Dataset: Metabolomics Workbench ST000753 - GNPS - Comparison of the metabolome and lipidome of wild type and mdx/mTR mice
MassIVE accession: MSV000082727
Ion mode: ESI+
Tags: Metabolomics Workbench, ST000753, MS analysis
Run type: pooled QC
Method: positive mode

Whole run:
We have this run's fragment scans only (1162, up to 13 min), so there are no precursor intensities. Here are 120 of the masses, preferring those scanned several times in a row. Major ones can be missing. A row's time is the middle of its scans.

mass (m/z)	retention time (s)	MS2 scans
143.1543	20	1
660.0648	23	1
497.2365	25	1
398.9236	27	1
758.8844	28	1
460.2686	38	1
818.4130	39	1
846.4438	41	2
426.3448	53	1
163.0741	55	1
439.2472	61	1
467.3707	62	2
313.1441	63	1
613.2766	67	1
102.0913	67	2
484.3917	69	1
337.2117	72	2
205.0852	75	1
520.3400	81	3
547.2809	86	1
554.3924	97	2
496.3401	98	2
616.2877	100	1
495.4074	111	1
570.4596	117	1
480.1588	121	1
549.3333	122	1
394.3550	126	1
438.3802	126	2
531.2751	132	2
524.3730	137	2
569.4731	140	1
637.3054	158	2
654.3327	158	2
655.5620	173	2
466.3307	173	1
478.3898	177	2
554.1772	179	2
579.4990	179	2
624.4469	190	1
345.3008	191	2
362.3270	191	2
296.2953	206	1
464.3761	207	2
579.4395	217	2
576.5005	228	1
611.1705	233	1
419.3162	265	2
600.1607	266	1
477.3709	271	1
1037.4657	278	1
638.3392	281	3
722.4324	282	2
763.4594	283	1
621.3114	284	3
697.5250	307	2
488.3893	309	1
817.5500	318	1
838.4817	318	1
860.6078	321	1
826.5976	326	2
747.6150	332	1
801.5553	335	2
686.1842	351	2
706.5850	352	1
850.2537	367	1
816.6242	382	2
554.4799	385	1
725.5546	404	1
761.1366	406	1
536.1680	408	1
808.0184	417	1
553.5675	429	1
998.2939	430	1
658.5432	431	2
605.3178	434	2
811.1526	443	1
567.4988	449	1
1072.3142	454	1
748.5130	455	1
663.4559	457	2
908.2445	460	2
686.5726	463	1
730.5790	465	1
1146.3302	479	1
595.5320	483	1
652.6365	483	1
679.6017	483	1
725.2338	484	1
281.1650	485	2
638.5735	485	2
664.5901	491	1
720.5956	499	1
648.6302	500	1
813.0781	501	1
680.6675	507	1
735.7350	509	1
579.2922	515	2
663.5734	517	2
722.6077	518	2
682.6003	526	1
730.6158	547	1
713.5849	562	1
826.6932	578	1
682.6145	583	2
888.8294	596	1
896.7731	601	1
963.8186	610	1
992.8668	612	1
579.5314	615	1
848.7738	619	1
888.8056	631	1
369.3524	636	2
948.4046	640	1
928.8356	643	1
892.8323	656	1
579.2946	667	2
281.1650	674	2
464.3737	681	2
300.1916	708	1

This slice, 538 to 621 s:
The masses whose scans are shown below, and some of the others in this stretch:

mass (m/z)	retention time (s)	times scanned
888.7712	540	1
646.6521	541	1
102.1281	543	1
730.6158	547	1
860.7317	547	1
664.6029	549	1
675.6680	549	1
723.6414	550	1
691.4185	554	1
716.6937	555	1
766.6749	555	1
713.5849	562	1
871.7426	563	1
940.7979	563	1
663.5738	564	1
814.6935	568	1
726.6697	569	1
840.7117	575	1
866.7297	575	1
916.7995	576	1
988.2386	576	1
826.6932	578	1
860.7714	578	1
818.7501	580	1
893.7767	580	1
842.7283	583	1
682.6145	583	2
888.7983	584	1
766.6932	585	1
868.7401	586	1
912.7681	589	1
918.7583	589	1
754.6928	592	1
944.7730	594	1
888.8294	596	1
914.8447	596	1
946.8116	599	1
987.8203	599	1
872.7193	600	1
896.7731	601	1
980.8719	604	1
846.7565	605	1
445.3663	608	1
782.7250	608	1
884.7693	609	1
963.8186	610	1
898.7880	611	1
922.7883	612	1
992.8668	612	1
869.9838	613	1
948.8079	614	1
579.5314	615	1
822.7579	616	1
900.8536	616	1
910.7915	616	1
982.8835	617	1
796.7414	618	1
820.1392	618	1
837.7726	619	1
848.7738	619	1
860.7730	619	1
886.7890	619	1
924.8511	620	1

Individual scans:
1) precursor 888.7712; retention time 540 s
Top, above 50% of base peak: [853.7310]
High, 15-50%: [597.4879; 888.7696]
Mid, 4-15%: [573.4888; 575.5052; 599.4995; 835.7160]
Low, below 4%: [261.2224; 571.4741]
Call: C55H102NO7+; most likely C55H98O7 as [M+NH4]+. No structure assigned. (p = 0.99).
Assigned peaks:
573.4888 = C37H65O4+
575.5052 = C37H67O4+
835.7160 = C55H95O5+
853.7310 = C55H97O6+
888.7696 = precursor

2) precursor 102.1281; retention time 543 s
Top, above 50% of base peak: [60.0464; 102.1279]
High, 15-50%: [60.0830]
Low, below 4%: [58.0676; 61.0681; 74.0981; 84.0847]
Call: Ion formula probably C6H16N+.

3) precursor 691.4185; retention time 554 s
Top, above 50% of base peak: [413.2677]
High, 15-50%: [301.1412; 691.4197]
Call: Ion formula probably C40H60NaO8+. (p = 0.84).
Assigned peaks:
301.1412 = C16H22NaO4+
691.4197 = precursor

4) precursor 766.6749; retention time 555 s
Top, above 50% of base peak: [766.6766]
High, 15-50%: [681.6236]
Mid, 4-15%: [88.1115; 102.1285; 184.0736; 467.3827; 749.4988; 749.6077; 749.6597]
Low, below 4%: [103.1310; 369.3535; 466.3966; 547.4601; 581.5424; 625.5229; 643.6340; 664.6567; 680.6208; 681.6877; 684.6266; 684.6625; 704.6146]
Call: Small ions: 102.1285 C6H16N+, 88.1115 C5H14N+. Formula: undetermined. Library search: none.

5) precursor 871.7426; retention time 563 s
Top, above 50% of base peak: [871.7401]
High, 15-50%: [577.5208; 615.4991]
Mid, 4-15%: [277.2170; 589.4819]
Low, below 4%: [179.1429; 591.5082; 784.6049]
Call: Ion formula probably C55H99O7+.
Assigned peaks:
179.1429 = C12H19O+
277.2170 = C18H29O2+
577.5208 = C37H69O4+
589.4819 = C37H65O5+
615.4991 = C39H67O5+
871.7401 = precursor

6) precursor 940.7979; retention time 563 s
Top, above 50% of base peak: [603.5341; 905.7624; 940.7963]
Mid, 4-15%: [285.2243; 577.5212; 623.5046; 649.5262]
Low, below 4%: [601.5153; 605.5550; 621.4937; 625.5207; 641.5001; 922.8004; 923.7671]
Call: Ion formula probably C59H106NO7+.
Assigned peaks:
577.5212 = C37H69O4+
603.5341 = C39H71O4+
623.5046 = C41H67O4+
905.7624 = C59H101O6+
940.7963 = precursor

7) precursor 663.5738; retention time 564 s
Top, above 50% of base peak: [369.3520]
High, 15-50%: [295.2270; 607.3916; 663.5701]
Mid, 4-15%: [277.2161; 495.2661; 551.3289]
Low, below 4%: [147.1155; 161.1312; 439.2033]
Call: C45H75O3+; most likely C45H74O3 as [M+H]+. No structure assigned. (p = 0.97). Likely class: Steroids and steroid derivatives.
Candidates for C45H74O3 [M+H]+, with the chance of each:
14% CCCCCc1oc(CCCCCCC(=O)OC2CCC3(C)C(=CCC4C3CCC3(C)C(C(C)CCCC(C)C)CCC43)C2)c(C)c1C
86% something else
Assigned peaks:
277.2161 = C18H29O2+
295.2270 = C18H31O3+
369.3520 = C27H45+
663.5701 = precursor

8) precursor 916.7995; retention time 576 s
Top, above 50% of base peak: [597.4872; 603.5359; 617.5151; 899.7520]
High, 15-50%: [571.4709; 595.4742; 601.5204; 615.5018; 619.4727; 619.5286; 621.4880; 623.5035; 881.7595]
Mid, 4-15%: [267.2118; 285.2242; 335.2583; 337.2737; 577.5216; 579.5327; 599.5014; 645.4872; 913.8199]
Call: C57H106NO7+; most likely C57H102O7 as [M+NH4]+. No structure assigned.

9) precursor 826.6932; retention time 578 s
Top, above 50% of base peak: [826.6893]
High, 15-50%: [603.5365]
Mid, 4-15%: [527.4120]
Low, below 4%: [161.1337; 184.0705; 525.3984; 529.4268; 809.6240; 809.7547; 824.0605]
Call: Ion formula probably C52H92NO6+.
Assigned peaks:
527.4120 = C34H55O4+
529.4268 = C34H57O4+
603.5365 = C39H71O4+
826.6893 = precursor

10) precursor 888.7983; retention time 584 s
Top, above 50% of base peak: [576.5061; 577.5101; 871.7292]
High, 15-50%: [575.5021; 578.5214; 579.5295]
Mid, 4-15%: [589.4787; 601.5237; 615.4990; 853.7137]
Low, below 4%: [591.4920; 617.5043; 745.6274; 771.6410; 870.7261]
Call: Composition C56H104NO6+; not identified further. The selected precursor is its M+2 isotope peak.

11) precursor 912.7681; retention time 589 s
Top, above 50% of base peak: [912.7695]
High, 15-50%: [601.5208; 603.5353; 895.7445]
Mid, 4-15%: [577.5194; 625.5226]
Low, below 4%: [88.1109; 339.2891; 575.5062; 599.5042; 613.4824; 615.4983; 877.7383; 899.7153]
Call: Ion formula probably C57H102NO7+.
Assigned peaks:
577.5194 = C37H69O4+
599.5042 = C39H67O4+
601.5208 = C39H69O4+
603.5353 = C39H71O4+
613.4824 = C39H65O5+
625.5226 = C41H69O4+
912.7695 = precursor

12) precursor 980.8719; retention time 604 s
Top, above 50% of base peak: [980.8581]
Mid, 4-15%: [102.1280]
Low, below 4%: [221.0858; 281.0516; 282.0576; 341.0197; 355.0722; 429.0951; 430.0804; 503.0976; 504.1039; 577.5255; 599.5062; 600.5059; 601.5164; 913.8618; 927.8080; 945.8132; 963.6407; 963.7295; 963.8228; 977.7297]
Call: Ion formula probably C63H114NO6+. A better scan would help confirm this. (p = 0.71).
Assigned peaks:
599.5062 = C39H67O4+
601.5164 = C39H69O4+
980.8581 = precursor

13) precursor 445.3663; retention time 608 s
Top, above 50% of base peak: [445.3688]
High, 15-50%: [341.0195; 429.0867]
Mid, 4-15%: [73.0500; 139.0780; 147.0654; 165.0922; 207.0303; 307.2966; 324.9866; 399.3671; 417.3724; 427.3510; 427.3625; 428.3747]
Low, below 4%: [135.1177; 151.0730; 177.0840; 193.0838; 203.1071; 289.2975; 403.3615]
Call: Reads as siloxane background ion. (p = 0.95)

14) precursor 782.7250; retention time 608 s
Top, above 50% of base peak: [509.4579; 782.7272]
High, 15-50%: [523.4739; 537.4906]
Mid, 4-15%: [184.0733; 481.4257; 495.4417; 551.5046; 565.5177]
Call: Lipid: TG 45:0 (C48H92O6, [M+NH4]+). Only the total of carbons and double bonds is known.
Assigned peaks:
481.4257 = C30H57O4+
495.4417 = C31H59O4+
509.4579 = C32H61O4+
523.4739 = C33H63O4+
537.4906 = C34H65O4+
551.5046 = C35H67O4+
565.5177 = C36H69O4+
782.7272 = precursor

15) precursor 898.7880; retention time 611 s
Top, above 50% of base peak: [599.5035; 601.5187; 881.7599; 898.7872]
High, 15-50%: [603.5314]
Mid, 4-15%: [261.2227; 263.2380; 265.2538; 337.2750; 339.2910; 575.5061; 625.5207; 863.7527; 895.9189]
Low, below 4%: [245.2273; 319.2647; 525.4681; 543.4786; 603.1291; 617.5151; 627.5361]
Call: [M+NH4]+ of TG 54:5, C57H100O6 (rule-based lipid annotation). Only the total of carbons and double bonds is known.
Assigned peaks:
261.2227 = C18H29O+
263.2380 = C18H31O+
265.2538 = C18H33O+
337.2750 = C21H37O3+
339.2910 = C21H39O3+
575.5061 = C37H67O4+
599.5035 = C39H67O4+
601.5187 = C39H69O4+
625.5207 = C41H69O4+
863.7527 = C57H99O5+
881.7599 = C57H101O6+
898.7872 = precursor

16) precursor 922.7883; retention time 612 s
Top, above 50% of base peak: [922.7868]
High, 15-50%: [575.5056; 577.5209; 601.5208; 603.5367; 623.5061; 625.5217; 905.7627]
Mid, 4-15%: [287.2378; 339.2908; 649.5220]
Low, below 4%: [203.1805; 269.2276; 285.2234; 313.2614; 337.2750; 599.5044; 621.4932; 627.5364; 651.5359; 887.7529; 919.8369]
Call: Lipid: TG 56:7 (C59H100O6, [M+NH4]+).
Assigned peaks:
203.1805 = C15H23+
269.2276 = C20H29+
287.2378 = C20H31O+
337.2750 = C21H37O3+
339.2908 = C21H39O3+
575.5056 = C37H67O4+
577.5209 = C37H69O4+
599.5044 = C39H67O4+
601.5208 = C39H69O4+
603.5367 = C39H71O4+
623.5061 = C41H67O4+
625.5217 = C41H69O4+
627.5364 = C41H71O4+
649.5220 = C43H69O4+
651.5359 = C43H71O4+
887.7529 = C59H99O5+
905.7627 = C59H101O6+
922.7868 = precursor

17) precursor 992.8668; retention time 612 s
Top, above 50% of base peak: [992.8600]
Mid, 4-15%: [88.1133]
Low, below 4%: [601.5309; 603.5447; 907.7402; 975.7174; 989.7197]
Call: Ion formula probably C64H114NO6+. A better scan would help confirm this.

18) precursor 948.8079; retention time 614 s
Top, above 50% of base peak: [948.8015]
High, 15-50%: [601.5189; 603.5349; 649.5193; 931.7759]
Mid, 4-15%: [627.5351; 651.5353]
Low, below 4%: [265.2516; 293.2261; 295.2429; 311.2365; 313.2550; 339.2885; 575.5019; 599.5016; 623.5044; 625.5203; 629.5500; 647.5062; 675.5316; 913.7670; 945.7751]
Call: triacylglycerol; TG 58:8; C61H102O6; [M+NH4]+. Sum composition; the individual chains are not resolved.
Assigned peaks:
311.2365 = C22H31O+
339.2885 = C21H39O3+
575.5019 = C37H67O4+
599.5016 = C39H67O4+
601.5189 = C39H69O4+
603.5349 = C39H71O4+
625.5203 = C41H69O4+
627.5351 = C41H71O4+
629.5500 = C41H73O4+
649.5193 = C43H69O4+
651.5353 = C43H71O4+
675.5316 = C45H71O4+
913.7670 = C61H101O5+
931.7759 = C61H103O6+
948.8015 = precursor

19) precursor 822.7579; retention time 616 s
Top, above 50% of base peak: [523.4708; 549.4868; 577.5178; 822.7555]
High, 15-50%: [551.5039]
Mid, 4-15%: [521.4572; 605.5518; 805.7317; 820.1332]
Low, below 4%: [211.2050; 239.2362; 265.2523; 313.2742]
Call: Lipid: TG 48:1 (C51H96O6, [M+NH4]+).
Assigned peaks:
521.4572 = C33H61O4+
523.4708 = C33H63O4+
549.4868 = C35H65O4+
551.5039 = C35H67O4+
577.5178 = C37H69O4+
605.5518 = C39H73O4+
805.7317 = C51H97O6+
822.7555 = precursor

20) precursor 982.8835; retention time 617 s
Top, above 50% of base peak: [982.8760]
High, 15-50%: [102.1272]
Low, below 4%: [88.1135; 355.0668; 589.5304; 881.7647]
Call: Ion formula probably C63H116NO6+. A better scan would help confirm this. (p = 0.72)

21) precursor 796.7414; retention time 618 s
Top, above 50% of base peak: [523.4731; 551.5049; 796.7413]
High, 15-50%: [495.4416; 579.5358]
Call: Lipid: TG 46:0 (C49H94O6, [M+NH4]+).
Assigned peaks:
495.4416 = C31H59O4+
523.4731 = C33H63O4+
551.5049 = C35H67O4+
579.5358 = C37H71O4+
796.7413 = precursor

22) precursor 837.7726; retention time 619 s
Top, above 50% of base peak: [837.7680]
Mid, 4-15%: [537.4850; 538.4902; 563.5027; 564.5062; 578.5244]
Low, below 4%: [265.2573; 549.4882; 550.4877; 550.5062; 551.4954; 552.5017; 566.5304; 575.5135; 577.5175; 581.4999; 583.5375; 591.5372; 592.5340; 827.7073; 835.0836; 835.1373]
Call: Ion formula probably C51H101N2O6+. Another ion of the same compound would help confirm this.

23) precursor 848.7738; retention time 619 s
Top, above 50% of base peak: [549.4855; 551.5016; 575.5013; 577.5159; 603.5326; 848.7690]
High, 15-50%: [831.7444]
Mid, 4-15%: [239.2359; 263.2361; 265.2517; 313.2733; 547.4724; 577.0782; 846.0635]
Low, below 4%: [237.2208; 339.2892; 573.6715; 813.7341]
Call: [M+NH4]+ of TG 50:2, C53H98O6 (rule-based lipid annotation).
Assigned peaks:
239.2359 = C16H31O+
263.2361 = C18H31O+
265.2517 = C18H33O+
313.2733 = C19H37O3+
547.4724 = C35H63O4+
549.4855 = C35H65O4+
551.5016 = C35H67O4+
575.5013 = C37H67O4+
603.5326 = C39H71O4+
831.7444 = C53H99O6+
848.7690 = precursor

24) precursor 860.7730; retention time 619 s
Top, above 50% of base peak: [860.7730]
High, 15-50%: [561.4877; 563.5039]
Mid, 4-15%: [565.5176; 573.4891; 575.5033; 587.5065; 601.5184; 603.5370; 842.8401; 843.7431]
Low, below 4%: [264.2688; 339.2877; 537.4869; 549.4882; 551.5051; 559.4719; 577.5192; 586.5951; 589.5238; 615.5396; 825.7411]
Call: [M+NH4]+ of TG 51:3, C54H98O6 (rule-based lipid annotation).
Assigned peaks:
264.2688 = C18H34N+
339.2877 = C21H39O3+
537.4869 = C34H65O4+
549.4882 = C35H65O4+
551.5051 = C35H67O4+
559.4719 = C36H63O4+
561.4877 = C36H65O4+
563.5039 = C36H67O4+
565.5176 = C36H69O4+
573.4891 = C37H65O4+
575.5033 = C37H67O4+
577.5192 = C37H69O4+
586.5951 = C40H76NO+
587.5065 = C38H67O4+
601.5184 = C39H69O4+
603.5370 = C39H71O4+
843.7431 = C54H99O6+
860.7730 = precursor

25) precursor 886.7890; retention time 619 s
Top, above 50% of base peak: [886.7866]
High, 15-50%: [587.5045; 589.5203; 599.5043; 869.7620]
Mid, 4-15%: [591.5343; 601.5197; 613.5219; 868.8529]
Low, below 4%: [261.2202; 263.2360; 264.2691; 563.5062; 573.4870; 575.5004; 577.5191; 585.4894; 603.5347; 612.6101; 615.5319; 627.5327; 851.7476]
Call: Lipid: TG 53:4 (C56H100O6, [M+NH4]+).
Assigned peaks:
563.5062 = C36H67O4+
573.4870 = C37H65O4+
577.5191 = C37H69O4+
587.5045 = C38H67O4+
589.5203 = C38H69O4+
591.5343 = C38H71O4+
599.5043 = C39H67O4+
601.5197 = C39H69O4+
603.5347 = C39H71O4+
613.5219 = C40H69O4+
627.5327 = C41H71O4+
851.7476 = C56H99O5+
869.7620 = C56H101O6+
886.7866 = precursor

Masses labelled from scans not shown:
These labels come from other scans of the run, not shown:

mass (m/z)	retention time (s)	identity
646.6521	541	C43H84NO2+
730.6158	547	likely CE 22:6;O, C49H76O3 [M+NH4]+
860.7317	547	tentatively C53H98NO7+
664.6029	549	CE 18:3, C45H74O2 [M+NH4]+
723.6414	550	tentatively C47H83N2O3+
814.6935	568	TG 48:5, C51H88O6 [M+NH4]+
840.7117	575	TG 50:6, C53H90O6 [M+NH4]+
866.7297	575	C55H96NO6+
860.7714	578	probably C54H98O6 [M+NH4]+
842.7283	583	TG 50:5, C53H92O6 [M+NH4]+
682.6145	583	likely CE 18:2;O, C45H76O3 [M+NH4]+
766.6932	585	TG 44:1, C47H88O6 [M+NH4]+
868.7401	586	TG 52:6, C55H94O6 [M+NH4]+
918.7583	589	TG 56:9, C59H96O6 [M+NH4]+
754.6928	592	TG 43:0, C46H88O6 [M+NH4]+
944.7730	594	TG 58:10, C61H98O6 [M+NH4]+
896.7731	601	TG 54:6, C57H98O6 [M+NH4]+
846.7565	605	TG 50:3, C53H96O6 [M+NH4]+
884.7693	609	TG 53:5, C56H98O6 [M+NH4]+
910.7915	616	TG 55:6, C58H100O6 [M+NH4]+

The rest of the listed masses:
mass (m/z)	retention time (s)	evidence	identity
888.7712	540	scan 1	probably C55H98O7 [M+NH4]+
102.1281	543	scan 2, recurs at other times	tentatively C6H16N+ (perhaps background, or a peak's tail)
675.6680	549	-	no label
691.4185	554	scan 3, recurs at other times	tentatively C40H60NaO8+ (perhaps background, or a peak's tail)
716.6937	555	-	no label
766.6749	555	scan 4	no label
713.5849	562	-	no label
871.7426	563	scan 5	tentatively C55H99O7+
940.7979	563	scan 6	tentatively C59H106NO7+
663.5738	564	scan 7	probably C45H74O3 [M+H]+
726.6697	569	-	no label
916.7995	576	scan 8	probably C57H102O7 [M+NH4]+
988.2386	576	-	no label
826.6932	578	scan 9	tentatively C52H92NO6+
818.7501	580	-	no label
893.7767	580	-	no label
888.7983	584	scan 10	perhaps an isotope peak of C56H104NO6+
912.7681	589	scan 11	tentatively C57H102NO7+
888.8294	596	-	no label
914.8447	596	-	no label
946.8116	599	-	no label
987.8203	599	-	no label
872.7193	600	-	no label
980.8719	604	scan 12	tentatively C63H114NO6+
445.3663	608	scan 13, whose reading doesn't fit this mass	no label
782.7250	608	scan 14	TG 45:0, C48H92O6 [M+NH4]+
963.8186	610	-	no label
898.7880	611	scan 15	TG 54:5, C57H100O6 [M+NH4]+
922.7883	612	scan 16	TG 56:7, C59H100O6 [M+NH4]+
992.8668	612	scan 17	tentatively C64H114NO6+
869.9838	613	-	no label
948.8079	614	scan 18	TG 58:8, C61H102O6 [M+NH4]+
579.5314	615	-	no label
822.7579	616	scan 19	TG 48:1, C51H96O6 [M+NH4]+
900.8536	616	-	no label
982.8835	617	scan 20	tentatively C63H116NO6+
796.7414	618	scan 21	TG 46:0, C49H94O6 [M+NH4]+
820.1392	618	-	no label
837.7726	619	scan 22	tentatively C51H101N2O6+
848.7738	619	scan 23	TG 50:2, C53H98O6 [M+NH4]+
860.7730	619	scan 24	TG 51:3, C54H98O6 [M+NH4]+
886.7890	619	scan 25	TG 53:4, C56H100O6 [M+NH4]+
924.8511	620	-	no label